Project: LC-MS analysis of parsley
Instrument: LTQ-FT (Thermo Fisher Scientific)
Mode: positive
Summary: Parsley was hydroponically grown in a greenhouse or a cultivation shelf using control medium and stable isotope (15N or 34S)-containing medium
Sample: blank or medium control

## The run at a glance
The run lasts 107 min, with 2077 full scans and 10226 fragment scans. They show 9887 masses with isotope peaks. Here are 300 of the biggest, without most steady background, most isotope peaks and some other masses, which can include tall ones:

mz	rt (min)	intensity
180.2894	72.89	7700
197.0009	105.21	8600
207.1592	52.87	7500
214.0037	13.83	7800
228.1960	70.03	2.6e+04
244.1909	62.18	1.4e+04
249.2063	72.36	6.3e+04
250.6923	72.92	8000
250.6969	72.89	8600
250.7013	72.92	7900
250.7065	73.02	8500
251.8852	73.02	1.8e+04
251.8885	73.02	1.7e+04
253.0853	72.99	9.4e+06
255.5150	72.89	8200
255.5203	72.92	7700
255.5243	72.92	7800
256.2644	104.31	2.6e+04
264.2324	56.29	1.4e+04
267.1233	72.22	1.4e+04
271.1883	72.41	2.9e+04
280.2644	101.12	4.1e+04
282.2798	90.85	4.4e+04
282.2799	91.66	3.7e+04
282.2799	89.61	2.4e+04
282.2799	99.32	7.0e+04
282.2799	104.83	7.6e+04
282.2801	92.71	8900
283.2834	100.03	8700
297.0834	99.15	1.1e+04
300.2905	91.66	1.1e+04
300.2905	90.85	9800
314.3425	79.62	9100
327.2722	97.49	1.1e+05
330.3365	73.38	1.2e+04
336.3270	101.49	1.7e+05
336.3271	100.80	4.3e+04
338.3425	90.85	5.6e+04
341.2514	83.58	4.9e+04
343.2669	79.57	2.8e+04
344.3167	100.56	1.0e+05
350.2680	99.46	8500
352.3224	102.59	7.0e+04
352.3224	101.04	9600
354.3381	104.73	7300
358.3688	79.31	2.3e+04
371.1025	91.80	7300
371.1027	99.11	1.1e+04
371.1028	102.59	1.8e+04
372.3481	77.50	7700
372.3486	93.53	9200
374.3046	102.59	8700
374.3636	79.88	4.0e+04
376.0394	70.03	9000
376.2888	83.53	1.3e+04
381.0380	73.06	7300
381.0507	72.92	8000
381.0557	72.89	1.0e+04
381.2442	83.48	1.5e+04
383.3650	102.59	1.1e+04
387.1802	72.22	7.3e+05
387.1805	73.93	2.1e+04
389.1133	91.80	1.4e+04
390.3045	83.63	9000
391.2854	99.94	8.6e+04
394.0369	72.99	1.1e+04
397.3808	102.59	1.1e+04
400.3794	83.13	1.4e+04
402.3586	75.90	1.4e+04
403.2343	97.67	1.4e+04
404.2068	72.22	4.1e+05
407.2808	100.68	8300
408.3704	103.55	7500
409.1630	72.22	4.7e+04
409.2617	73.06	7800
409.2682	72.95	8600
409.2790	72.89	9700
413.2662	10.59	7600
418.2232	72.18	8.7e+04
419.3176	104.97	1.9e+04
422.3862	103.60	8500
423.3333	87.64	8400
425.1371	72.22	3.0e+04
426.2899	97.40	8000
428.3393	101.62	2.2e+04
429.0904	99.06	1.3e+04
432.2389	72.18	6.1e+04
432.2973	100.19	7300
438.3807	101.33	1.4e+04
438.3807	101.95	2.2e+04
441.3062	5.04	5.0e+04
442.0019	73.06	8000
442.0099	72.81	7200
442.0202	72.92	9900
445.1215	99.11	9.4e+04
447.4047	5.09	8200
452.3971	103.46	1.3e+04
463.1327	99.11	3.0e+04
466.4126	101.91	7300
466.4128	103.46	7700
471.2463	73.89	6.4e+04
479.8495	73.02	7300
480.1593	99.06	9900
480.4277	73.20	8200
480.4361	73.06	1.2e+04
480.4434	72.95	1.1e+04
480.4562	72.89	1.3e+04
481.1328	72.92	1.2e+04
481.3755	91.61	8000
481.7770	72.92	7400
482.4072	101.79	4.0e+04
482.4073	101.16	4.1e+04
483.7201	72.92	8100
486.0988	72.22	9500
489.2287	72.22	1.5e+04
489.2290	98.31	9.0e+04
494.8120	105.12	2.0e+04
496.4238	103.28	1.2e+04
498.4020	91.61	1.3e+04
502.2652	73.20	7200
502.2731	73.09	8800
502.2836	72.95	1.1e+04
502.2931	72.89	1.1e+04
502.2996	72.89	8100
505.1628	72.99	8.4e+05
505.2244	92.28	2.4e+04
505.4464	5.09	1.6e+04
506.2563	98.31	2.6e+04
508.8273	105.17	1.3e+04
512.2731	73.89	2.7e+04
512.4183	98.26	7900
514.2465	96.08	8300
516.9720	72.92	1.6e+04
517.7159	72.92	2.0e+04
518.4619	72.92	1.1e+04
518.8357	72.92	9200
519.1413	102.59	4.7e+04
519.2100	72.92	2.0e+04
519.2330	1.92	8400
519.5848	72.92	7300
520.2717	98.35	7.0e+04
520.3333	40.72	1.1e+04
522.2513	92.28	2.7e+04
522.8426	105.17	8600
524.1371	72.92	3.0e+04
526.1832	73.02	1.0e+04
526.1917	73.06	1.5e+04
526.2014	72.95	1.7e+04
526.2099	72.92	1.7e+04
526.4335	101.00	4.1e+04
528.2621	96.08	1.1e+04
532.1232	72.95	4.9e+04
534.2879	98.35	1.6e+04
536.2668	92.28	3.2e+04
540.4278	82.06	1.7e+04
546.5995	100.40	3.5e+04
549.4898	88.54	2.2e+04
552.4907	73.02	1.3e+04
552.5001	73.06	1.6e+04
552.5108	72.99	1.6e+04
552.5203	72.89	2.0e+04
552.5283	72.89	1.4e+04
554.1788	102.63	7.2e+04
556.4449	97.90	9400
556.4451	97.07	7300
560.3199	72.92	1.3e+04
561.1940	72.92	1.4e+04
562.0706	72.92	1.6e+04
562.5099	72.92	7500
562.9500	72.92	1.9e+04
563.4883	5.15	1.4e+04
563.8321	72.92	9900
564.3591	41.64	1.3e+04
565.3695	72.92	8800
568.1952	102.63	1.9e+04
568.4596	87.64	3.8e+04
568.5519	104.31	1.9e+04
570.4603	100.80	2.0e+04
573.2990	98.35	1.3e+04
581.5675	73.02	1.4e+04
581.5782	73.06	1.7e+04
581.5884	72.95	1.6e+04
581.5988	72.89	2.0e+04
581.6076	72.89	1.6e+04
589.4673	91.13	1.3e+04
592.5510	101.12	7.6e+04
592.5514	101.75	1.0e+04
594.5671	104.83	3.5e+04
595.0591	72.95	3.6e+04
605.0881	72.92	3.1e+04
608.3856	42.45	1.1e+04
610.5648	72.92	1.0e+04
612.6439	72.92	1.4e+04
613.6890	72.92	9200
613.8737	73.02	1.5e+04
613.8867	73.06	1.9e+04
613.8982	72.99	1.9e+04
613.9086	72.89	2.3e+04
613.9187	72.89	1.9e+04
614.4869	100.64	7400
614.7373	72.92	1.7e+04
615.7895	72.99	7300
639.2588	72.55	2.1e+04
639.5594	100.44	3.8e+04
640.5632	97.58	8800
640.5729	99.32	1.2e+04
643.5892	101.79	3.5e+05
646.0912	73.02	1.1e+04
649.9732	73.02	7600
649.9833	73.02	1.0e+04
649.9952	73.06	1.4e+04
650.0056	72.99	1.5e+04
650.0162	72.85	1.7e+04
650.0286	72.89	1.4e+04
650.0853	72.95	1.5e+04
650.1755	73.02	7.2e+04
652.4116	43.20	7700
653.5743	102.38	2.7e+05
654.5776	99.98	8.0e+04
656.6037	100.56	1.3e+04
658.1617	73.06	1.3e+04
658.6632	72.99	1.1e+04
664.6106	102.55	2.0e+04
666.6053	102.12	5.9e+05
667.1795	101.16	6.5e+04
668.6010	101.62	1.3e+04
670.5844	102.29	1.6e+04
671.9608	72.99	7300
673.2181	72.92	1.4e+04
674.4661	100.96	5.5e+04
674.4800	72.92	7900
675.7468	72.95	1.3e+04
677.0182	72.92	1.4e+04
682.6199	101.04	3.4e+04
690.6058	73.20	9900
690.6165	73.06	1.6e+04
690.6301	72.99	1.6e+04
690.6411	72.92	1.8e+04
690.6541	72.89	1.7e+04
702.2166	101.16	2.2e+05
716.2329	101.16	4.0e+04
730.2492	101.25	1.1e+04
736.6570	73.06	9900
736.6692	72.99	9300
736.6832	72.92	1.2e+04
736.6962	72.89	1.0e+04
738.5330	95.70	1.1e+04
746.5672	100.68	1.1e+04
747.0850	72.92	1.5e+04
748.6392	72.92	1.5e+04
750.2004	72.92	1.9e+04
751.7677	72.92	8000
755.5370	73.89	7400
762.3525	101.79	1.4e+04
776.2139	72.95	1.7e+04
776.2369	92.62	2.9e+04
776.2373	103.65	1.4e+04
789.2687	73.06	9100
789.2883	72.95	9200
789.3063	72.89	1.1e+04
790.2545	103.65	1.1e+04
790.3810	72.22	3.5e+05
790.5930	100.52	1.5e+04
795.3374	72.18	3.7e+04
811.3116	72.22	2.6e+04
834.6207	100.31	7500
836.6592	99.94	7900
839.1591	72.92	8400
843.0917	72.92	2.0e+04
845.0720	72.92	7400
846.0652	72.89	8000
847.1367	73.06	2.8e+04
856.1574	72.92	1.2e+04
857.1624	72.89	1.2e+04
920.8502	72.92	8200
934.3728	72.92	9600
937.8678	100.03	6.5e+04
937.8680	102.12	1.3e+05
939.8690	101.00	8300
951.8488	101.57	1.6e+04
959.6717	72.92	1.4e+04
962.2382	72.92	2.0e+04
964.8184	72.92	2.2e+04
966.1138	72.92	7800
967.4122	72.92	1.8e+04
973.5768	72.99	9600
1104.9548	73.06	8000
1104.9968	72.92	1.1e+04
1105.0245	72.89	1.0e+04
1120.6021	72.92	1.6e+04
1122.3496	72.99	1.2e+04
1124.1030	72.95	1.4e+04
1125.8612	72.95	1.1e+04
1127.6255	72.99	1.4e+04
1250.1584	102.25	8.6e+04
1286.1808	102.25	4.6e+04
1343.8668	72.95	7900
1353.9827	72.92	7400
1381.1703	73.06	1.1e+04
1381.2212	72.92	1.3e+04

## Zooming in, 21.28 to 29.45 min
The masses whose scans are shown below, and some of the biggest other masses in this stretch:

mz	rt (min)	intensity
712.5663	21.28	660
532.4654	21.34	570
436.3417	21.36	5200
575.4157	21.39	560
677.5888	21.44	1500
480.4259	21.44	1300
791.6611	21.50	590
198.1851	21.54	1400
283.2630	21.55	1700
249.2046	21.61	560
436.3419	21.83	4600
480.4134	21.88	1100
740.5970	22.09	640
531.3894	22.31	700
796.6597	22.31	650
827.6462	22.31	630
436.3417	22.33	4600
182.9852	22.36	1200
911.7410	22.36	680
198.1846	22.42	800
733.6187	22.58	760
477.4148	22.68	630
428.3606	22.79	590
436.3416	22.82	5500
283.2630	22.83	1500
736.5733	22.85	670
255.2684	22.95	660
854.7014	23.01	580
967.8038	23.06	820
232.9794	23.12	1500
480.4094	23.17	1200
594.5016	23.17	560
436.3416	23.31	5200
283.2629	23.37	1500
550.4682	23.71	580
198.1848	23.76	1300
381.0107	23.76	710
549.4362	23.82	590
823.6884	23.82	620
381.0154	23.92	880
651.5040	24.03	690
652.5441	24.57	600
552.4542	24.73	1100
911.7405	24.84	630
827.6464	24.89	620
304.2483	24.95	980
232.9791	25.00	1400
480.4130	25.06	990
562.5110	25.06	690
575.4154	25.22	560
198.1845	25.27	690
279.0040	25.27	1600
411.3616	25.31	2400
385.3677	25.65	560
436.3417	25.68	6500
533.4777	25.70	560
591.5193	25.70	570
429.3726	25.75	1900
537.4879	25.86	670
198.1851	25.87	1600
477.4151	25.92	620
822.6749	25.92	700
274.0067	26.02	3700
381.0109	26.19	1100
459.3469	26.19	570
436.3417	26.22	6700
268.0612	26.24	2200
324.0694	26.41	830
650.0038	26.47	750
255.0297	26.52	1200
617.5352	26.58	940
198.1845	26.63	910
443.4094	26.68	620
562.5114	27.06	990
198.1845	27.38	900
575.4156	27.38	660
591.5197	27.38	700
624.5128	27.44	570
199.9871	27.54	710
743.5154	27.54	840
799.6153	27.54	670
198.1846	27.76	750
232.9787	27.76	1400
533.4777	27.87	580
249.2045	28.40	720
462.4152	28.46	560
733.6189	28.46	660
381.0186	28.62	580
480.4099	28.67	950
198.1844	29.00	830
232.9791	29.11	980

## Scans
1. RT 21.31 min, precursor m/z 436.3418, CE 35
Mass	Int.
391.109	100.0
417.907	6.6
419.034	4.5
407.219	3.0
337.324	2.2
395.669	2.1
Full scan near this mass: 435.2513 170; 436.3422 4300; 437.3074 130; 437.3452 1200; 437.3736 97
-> Tentative composition C26H46NO4+. Some main peaks are unassigned, so the spectrum may be mixed.

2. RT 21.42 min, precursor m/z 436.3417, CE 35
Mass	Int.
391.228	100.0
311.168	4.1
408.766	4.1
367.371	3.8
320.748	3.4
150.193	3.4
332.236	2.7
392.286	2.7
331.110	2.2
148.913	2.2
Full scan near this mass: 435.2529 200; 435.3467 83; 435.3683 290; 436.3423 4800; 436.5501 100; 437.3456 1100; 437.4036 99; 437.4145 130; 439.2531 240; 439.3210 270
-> Tentative composition C26H46NO4+. Some main peaks are unassigned, so the spectrum may be mixed.

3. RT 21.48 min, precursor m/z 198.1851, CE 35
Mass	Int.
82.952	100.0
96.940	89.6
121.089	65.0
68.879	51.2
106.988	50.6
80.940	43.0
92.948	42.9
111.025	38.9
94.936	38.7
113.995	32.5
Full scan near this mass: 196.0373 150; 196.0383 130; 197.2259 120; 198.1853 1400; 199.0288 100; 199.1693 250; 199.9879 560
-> Tentative composition C12H24NO+. Some main peaks are unassigned, so the spectrum may be mixed.

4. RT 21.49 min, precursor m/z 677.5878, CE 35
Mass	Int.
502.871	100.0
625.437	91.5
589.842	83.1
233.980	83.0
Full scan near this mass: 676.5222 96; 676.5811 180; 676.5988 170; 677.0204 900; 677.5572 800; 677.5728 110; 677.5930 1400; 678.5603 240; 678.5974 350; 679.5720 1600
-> Likely inorganic or metal-containing ion. (p = 0.65) The spectrum may be mixed.

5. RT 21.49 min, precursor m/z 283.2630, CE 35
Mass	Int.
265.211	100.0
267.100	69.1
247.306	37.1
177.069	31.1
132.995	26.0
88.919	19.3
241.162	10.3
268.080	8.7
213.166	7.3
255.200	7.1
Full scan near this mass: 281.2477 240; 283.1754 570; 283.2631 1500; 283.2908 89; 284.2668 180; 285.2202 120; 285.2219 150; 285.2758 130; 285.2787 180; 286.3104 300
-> Tentative composition C18H35O2+. Some main peaks are unassigned, so the spectrum may be mixed.

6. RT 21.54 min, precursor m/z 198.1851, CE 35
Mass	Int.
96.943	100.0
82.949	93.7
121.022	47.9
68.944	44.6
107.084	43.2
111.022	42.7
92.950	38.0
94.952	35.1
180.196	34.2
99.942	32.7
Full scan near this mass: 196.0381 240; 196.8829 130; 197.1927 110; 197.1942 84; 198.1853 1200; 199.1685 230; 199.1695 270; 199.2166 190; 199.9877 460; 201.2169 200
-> Tentative composition C12H24NO+. Some main peaks are unassigned, so the spectrum may be mixed.

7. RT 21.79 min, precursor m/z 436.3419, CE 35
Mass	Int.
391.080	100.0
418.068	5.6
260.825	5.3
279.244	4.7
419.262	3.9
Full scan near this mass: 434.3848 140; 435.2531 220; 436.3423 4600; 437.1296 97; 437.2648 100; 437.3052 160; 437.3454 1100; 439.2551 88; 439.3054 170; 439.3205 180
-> Tentative composition C26H46NO4+. Some main peaks are unassigned, so the spectrum may be mixed.

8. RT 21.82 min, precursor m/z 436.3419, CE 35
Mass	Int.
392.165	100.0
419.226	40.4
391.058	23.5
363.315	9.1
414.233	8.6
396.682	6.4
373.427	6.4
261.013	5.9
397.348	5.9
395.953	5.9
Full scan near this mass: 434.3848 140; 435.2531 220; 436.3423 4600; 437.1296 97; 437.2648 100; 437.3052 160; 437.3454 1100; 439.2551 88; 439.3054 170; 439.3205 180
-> Tentative composition C26H46NO4+. Some main peaks are unassigned, so the spectrum may be mixed.

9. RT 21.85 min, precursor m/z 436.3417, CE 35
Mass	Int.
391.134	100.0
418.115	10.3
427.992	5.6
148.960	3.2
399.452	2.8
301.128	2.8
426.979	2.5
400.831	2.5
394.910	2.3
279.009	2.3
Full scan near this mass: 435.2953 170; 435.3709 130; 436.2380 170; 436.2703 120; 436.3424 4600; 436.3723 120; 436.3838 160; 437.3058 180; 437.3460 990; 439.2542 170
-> Tentative composition C26H46NO4+. Some main peaks are unassigned, so the spectrum may be mixed.

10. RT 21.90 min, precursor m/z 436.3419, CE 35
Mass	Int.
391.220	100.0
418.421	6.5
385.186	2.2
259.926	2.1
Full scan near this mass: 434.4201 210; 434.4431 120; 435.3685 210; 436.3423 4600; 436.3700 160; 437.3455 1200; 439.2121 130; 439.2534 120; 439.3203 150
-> Tentative composition C26H46NO4+. Some main peaks are unassigned, so the spectrum may be mixed.

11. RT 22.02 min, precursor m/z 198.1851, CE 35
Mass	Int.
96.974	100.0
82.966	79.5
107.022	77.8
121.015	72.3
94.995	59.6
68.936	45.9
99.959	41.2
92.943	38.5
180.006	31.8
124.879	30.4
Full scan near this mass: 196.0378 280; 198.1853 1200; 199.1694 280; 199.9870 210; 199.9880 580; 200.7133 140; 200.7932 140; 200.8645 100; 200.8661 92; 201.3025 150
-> Tentative composition C12H24NO+. Some main peaks are unassigned, so the spectrum may be mixed.

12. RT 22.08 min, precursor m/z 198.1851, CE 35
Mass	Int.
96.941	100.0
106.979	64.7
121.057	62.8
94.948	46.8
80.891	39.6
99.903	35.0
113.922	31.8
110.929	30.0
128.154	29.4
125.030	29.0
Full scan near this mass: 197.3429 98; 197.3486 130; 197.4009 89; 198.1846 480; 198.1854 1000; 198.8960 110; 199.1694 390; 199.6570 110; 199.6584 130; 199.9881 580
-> Tentative composition C12H24NO+. Some main peaks are unassigned, so the spectrum may be mixed.

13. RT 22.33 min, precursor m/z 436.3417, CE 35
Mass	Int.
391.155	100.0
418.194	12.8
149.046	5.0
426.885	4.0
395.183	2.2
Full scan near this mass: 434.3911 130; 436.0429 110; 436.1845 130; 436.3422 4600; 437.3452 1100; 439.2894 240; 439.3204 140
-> Tentative composition C26H46NO4+. Some main peaks are unassigned, so the spectrum may be mixed.

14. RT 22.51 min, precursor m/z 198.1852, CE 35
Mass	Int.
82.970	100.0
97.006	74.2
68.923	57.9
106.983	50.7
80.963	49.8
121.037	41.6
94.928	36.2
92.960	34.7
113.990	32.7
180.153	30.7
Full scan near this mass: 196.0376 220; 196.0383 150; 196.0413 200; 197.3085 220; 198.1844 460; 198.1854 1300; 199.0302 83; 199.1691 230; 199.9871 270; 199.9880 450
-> Tentative composition C12H24NO+. Some main peaks are unassigned, so the spectrum may be mixed.

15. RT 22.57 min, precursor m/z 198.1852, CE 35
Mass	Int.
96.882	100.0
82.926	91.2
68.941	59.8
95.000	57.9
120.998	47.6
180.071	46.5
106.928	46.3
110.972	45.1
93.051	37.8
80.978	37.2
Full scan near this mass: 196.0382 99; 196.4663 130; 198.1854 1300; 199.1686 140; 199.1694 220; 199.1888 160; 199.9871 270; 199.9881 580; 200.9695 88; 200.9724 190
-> Tentative composition C12H24NO+. Some main peaks are unassigned, so the spectrum may be mixed.

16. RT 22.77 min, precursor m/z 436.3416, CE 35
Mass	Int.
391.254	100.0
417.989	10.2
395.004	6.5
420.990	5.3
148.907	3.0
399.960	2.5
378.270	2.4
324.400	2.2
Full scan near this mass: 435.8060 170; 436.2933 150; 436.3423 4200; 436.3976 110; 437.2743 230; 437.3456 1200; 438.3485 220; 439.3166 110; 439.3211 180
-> Tentative composition C26H46NO4+. Some main peaks are unassigned, so the spectrum may be mixed.

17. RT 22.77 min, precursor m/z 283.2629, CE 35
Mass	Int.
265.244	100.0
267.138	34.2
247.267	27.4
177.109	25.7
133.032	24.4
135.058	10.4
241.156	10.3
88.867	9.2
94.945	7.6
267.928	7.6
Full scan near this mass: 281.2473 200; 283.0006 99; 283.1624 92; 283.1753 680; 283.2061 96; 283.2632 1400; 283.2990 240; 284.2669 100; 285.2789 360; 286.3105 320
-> Tentative composition C18H35O2+. Some main peaks are unassigned, so the spectrum may be mixed.

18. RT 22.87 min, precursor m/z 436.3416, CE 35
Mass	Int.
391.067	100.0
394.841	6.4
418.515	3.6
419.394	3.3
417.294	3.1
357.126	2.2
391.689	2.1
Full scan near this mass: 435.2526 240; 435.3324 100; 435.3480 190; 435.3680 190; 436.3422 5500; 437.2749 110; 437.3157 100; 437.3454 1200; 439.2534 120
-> Tentative composition C26H46NO4+. Some main peaks are unassigned, so the spectrum may be mixed.

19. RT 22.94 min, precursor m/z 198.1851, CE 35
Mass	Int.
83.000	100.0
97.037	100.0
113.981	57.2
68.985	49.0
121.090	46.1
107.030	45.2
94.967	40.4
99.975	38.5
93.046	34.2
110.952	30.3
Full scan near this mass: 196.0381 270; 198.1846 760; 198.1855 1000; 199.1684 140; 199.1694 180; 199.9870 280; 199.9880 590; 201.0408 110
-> Tentative composition C12H24NO+. Some main peaks are unassigned, so the spectrum may be mixed.

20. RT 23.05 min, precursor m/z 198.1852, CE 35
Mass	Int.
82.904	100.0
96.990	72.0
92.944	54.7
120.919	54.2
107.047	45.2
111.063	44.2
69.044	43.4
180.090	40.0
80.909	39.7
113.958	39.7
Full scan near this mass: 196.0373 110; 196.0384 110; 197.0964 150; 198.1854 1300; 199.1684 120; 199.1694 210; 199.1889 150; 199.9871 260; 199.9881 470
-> Tentative composition C12H24NO+. Some main peaks are unassigned, so the spectrum may be mixed.

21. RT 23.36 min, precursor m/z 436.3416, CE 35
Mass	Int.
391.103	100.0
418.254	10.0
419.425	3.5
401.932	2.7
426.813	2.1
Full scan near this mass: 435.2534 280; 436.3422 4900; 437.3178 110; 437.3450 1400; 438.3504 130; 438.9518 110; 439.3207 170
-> Tentative composition C26H46NO4+. Some main peaks are unassigned, so the spectrum may be mixed.

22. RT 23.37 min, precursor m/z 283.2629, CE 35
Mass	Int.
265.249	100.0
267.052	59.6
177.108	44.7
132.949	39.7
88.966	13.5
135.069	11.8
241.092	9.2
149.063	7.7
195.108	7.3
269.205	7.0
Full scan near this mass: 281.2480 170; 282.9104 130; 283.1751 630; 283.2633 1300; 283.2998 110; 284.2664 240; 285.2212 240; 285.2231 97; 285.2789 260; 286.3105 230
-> Tentative composition C18H35O2+. Some main peaks are unassigned, so the spectrum may be mixed.

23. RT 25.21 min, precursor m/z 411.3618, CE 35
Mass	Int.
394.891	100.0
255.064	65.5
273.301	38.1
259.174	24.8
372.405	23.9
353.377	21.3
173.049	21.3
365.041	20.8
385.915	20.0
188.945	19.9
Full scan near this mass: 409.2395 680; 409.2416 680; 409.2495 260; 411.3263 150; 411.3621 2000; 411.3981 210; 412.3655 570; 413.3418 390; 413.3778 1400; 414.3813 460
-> Tentative composition C29H47O+. This scan alone may not settle the call. Some main peaks are unassigned, so the spectrum may be mixed.

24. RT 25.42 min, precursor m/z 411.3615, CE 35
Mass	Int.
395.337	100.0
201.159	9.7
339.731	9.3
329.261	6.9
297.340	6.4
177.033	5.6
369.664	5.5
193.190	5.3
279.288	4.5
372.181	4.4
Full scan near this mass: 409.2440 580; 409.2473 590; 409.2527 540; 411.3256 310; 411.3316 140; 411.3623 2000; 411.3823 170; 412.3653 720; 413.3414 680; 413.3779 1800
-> Tentative composition C29H47O+. This scan alone may not settle the call. Some main peaks are unassigned, so the spectrum may be mixed.

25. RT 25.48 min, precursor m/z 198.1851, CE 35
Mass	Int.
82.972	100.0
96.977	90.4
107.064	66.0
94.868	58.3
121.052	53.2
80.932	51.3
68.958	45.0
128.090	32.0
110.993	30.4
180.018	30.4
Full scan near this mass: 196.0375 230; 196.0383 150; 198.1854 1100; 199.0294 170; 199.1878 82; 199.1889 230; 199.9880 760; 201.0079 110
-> Tentative composition C12H24NO+. Some main peaks are unassigned, so the spectrum may be mixed.

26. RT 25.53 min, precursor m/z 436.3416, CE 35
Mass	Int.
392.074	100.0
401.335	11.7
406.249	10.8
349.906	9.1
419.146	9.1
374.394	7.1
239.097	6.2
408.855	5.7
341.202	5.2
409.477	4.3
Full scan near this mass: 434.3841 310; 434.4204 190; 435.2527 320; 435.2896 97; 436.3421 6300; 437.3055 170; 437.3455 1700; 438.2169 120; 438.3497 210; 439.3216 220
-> Tentative composition C26H46NO4+. Some main peaks are unassigned, so the spectrum may be mixed.

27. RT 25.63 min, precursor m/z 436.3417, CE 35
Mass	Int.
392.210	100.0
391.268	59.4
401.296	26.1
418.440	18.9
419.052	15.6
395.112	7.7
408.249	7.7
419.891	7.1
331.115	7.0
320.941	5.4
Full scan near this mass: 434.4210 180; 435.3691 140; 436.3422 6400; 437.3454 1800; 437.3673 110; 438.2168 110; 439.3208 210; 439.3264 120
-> Tentative composition C26H46NO4+. Some main peaks are unassigned, so the spectrum may be mixed.

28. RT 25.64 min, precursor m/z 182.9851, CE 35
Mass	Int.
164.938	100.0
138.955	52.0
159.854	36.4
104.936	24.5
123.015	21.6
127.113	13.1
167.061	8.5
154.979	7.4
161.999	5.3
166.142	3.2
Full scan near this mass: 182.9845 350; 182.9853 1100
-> Likely inorganic or metal-containing ion. (p = 0.65)

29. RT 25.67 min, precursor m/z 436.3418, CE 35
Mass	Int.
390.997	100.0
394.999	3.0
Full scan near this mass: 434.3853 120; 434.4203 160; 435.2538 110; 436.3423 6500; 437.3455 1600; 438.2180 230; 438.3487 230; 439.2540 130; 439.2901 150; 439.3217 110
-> Tentative composition C26H46NO4+. Some main peaks are unassigned, so the spectrum may be mixed.

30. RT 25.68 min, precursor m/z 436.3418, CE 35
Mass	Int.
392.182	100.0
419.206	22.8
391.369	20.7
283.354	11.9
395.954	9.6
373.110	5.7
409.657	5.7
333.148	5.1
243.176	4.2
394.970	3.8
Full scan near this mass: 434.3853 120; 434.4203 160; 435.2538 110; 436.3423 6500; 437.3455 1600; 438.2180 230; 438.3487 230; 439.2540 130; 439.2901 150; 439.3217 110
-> Tentative composition C26H46NO4+. Some main peaks are unassigned, so the spectrum may be mixed.

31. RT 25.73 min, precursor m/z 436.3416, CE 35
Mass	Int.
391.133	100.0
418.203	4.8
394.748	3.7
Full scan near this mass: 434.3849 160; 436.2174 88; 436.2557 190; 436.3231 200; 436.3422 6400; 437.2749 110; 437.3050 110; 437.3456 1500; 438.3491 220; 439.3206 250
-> Tentative composition C26H46NO4+. Some main peaks are unassigned, so the spectrum may be mixed.

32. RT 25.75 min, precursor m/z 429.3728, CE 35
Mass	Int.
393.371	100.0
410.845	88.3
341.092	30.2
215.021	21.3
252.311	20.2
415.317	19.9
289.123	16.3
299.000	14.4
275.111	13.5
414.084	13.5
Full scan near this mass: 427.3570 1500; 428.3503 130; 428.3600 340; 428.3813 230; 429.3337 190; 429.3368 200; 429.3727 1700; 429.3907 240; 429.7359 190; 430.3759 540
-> Tentative composition C29H49O2+. Some main peaks are unassigned, so the spectrum may be mixed.

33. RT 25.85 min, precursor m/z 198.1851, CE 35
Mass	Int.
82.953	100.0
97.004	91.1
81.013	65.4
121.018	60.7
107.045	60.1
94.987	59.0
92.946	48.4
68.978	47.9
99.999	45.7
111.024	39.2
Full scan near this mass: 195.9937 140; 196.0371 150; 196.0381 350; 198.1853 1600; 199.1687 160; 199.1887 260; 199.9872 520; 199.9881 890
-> Tentative composition C12H24NO+. Some main peaks are unassigned, so the spectrum may be mixed.

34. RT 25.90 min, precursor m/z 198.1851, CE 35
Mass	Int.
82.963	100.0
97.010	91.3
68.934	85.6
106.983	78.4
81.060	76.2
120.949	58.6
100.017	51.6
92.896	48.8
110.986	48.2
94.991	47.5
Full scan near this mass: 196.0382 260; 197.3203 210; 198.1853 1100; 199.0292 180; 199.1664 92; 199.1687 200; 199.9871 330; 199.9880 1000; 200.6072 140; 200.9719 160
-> Tentative composition C12H24NO+. Some main peaks are unassigned, so the spectrum may be mixed.

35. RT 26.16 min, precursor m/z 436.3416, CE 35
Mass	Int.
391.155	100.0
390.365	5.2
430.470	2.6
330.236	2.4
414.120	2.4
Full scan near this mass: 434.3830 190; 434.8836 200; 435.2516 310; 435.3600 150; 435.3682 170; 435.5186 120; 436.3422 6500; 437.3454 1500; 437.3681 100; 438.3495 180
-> Tentative composition C26H46NO4+. Some main peaks are unassigned, so the spectrum may be mixed.

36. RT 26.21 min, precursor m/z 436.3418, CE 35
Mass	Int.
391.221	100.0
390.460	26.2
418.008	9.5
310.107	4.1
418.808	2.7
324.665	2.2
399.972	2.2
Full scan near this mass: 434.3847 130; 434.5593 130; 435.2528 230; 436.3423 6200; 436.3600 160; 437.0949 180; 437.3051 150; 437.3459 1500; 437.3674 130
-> Tentative composition C26H46NO4+. Some main peaks are unassigned, so the spectrum may be mixed.

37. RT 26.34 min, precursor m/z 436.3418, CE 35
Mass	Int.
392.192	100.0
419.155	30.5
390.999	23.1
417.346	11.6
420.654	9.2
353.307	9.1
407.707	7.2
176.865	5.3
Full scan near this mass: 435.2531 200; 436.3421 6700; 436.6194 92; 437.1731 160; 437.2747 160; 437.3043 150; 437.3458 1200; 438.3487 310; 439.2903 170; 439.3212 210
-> Tentative composition C26H46NO4+. Some main peaks are unassigned, so the spectrum may be mixed.

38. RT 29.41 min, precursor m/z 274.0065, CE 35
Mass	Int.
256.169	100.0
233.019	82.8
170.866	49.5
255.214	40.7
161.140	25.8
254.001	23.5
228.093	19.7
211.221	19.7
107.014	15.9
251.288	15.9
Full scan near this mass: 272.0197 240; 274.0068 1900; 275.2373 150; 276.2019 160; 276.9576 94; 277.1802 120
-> Mass differences fit HF to 254.001.

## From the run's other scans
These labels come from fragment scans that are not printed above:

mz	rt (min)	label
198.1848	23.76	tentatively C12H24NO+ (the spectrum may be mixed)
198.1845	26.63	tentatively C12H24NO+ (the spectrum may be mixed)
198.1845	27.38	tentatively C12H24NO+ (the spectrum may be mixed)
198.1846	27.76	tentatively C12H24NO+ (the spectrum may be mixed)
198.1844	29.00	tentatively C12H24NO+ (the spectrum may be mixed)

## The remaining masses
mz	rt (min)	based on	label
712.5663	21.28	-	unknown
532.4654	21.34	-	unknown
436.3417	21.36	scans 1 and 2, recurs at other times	tentatively C26H46NO4+ (the spectrum may be mixed) (perhaps background, or a peak's tail)
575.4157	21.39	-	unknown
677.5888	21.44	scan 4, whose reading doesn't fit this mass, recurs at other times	unknown (perhaps background, or a peak's tail)
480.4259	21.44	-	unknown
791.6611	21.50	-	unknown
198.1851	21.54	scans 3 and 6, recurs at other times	tentatively C12H24NO+ (the spectrum may be mixed) (perhaps background, or a peak's tail)
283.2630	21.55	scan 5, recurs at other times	tentatively C18H35O2+ (the spectrum may be mixed) (perhaps background, or a peak's tail)
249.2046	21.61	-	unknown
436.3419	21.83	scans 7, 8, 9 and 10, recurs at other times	tentatively C26H46NO4+ (the spectrum may be mixed) (perhaps background, or a peak's tail)
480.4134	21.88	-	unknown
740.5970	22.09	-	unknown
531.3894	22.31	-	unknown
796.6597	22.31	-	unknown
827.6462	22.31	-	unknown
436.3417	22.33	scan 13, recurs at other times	tentatively C26H46NO4+ (the spectrum may be mixed) (perhaps background, or a peak's tail)
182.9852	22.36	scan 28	probably an inorganic or metal-containing ion
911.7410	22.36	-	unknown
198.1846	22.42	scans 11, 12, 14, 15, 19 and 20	tentatively C12H24NO+ (the spectrum may be mixed)
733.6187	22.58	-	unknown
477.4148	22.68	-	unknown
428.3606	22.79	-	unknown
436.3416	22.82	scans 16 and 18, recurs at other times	tentatively C26H46NO4+ (the spectrum may be mixed) (perhaps background, or a peak's tail)
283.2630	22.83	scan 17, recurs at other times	tentatively C18H35O2+ (the spectrum may be mixed) (perhaps background, or a peak's tail)
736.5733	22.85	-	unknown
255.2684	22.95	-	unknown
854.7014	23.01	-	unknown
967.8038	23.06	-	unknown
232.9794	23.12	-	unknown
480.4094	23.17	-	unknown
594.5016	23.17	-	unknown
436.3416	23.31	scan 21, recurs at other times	tentatively C26H46NO4+ (the spectrum may be mixed) (perhaps background, or a peak's tail)
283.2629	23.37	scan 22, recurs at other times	tentatively C18H35O2+ (the spectrum may be mixed) (perhaps background, or a peak's tail)
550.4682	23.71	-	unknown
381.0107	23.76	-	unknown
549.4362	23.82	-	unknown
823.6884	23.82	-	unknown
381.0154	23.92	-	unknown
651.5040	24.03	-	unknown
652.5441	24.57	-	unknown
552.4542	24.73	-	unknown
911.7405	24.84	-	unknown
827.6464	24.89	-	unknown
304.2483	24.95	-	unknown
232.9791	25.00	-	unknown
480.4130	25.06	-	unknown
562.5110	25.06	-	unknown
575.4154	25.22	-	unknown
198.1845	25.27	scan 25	tentatively C12H24NO+ (the spectrum may be mixed)
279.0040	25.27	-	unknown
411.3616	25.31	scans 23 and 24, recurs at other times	tentatively C29H47O+ (the spectrum may be mixed) (perhaps background, or a peak's tail)
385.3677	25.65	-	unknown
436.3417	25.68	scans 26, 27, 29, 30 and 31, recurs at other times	tentatively C26H46NO4+ (the spectrum may be mixed) (perhaps background, or a peak's tail)
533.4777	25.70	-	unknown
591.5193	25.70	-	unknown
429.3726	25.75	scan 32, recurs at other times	tentatively C29H49O2+ (the spectrum may be mixed) (perhaps background, or a peak's tail)
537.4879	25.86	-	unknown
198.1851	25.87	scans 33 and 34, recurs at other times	tentatively C12H24NO+ (the spectrum may be mixed) (perhaps background, or a peak's tail)
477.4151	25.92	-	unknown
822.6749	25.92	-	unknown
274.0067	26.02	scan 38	unknown
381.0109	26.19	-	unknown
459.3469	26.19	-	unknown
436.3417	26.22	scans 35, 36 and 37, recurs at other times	tentatively C26H46NO4+ (the spectrum may be mixed) (perhaps background, or a peak's tail)
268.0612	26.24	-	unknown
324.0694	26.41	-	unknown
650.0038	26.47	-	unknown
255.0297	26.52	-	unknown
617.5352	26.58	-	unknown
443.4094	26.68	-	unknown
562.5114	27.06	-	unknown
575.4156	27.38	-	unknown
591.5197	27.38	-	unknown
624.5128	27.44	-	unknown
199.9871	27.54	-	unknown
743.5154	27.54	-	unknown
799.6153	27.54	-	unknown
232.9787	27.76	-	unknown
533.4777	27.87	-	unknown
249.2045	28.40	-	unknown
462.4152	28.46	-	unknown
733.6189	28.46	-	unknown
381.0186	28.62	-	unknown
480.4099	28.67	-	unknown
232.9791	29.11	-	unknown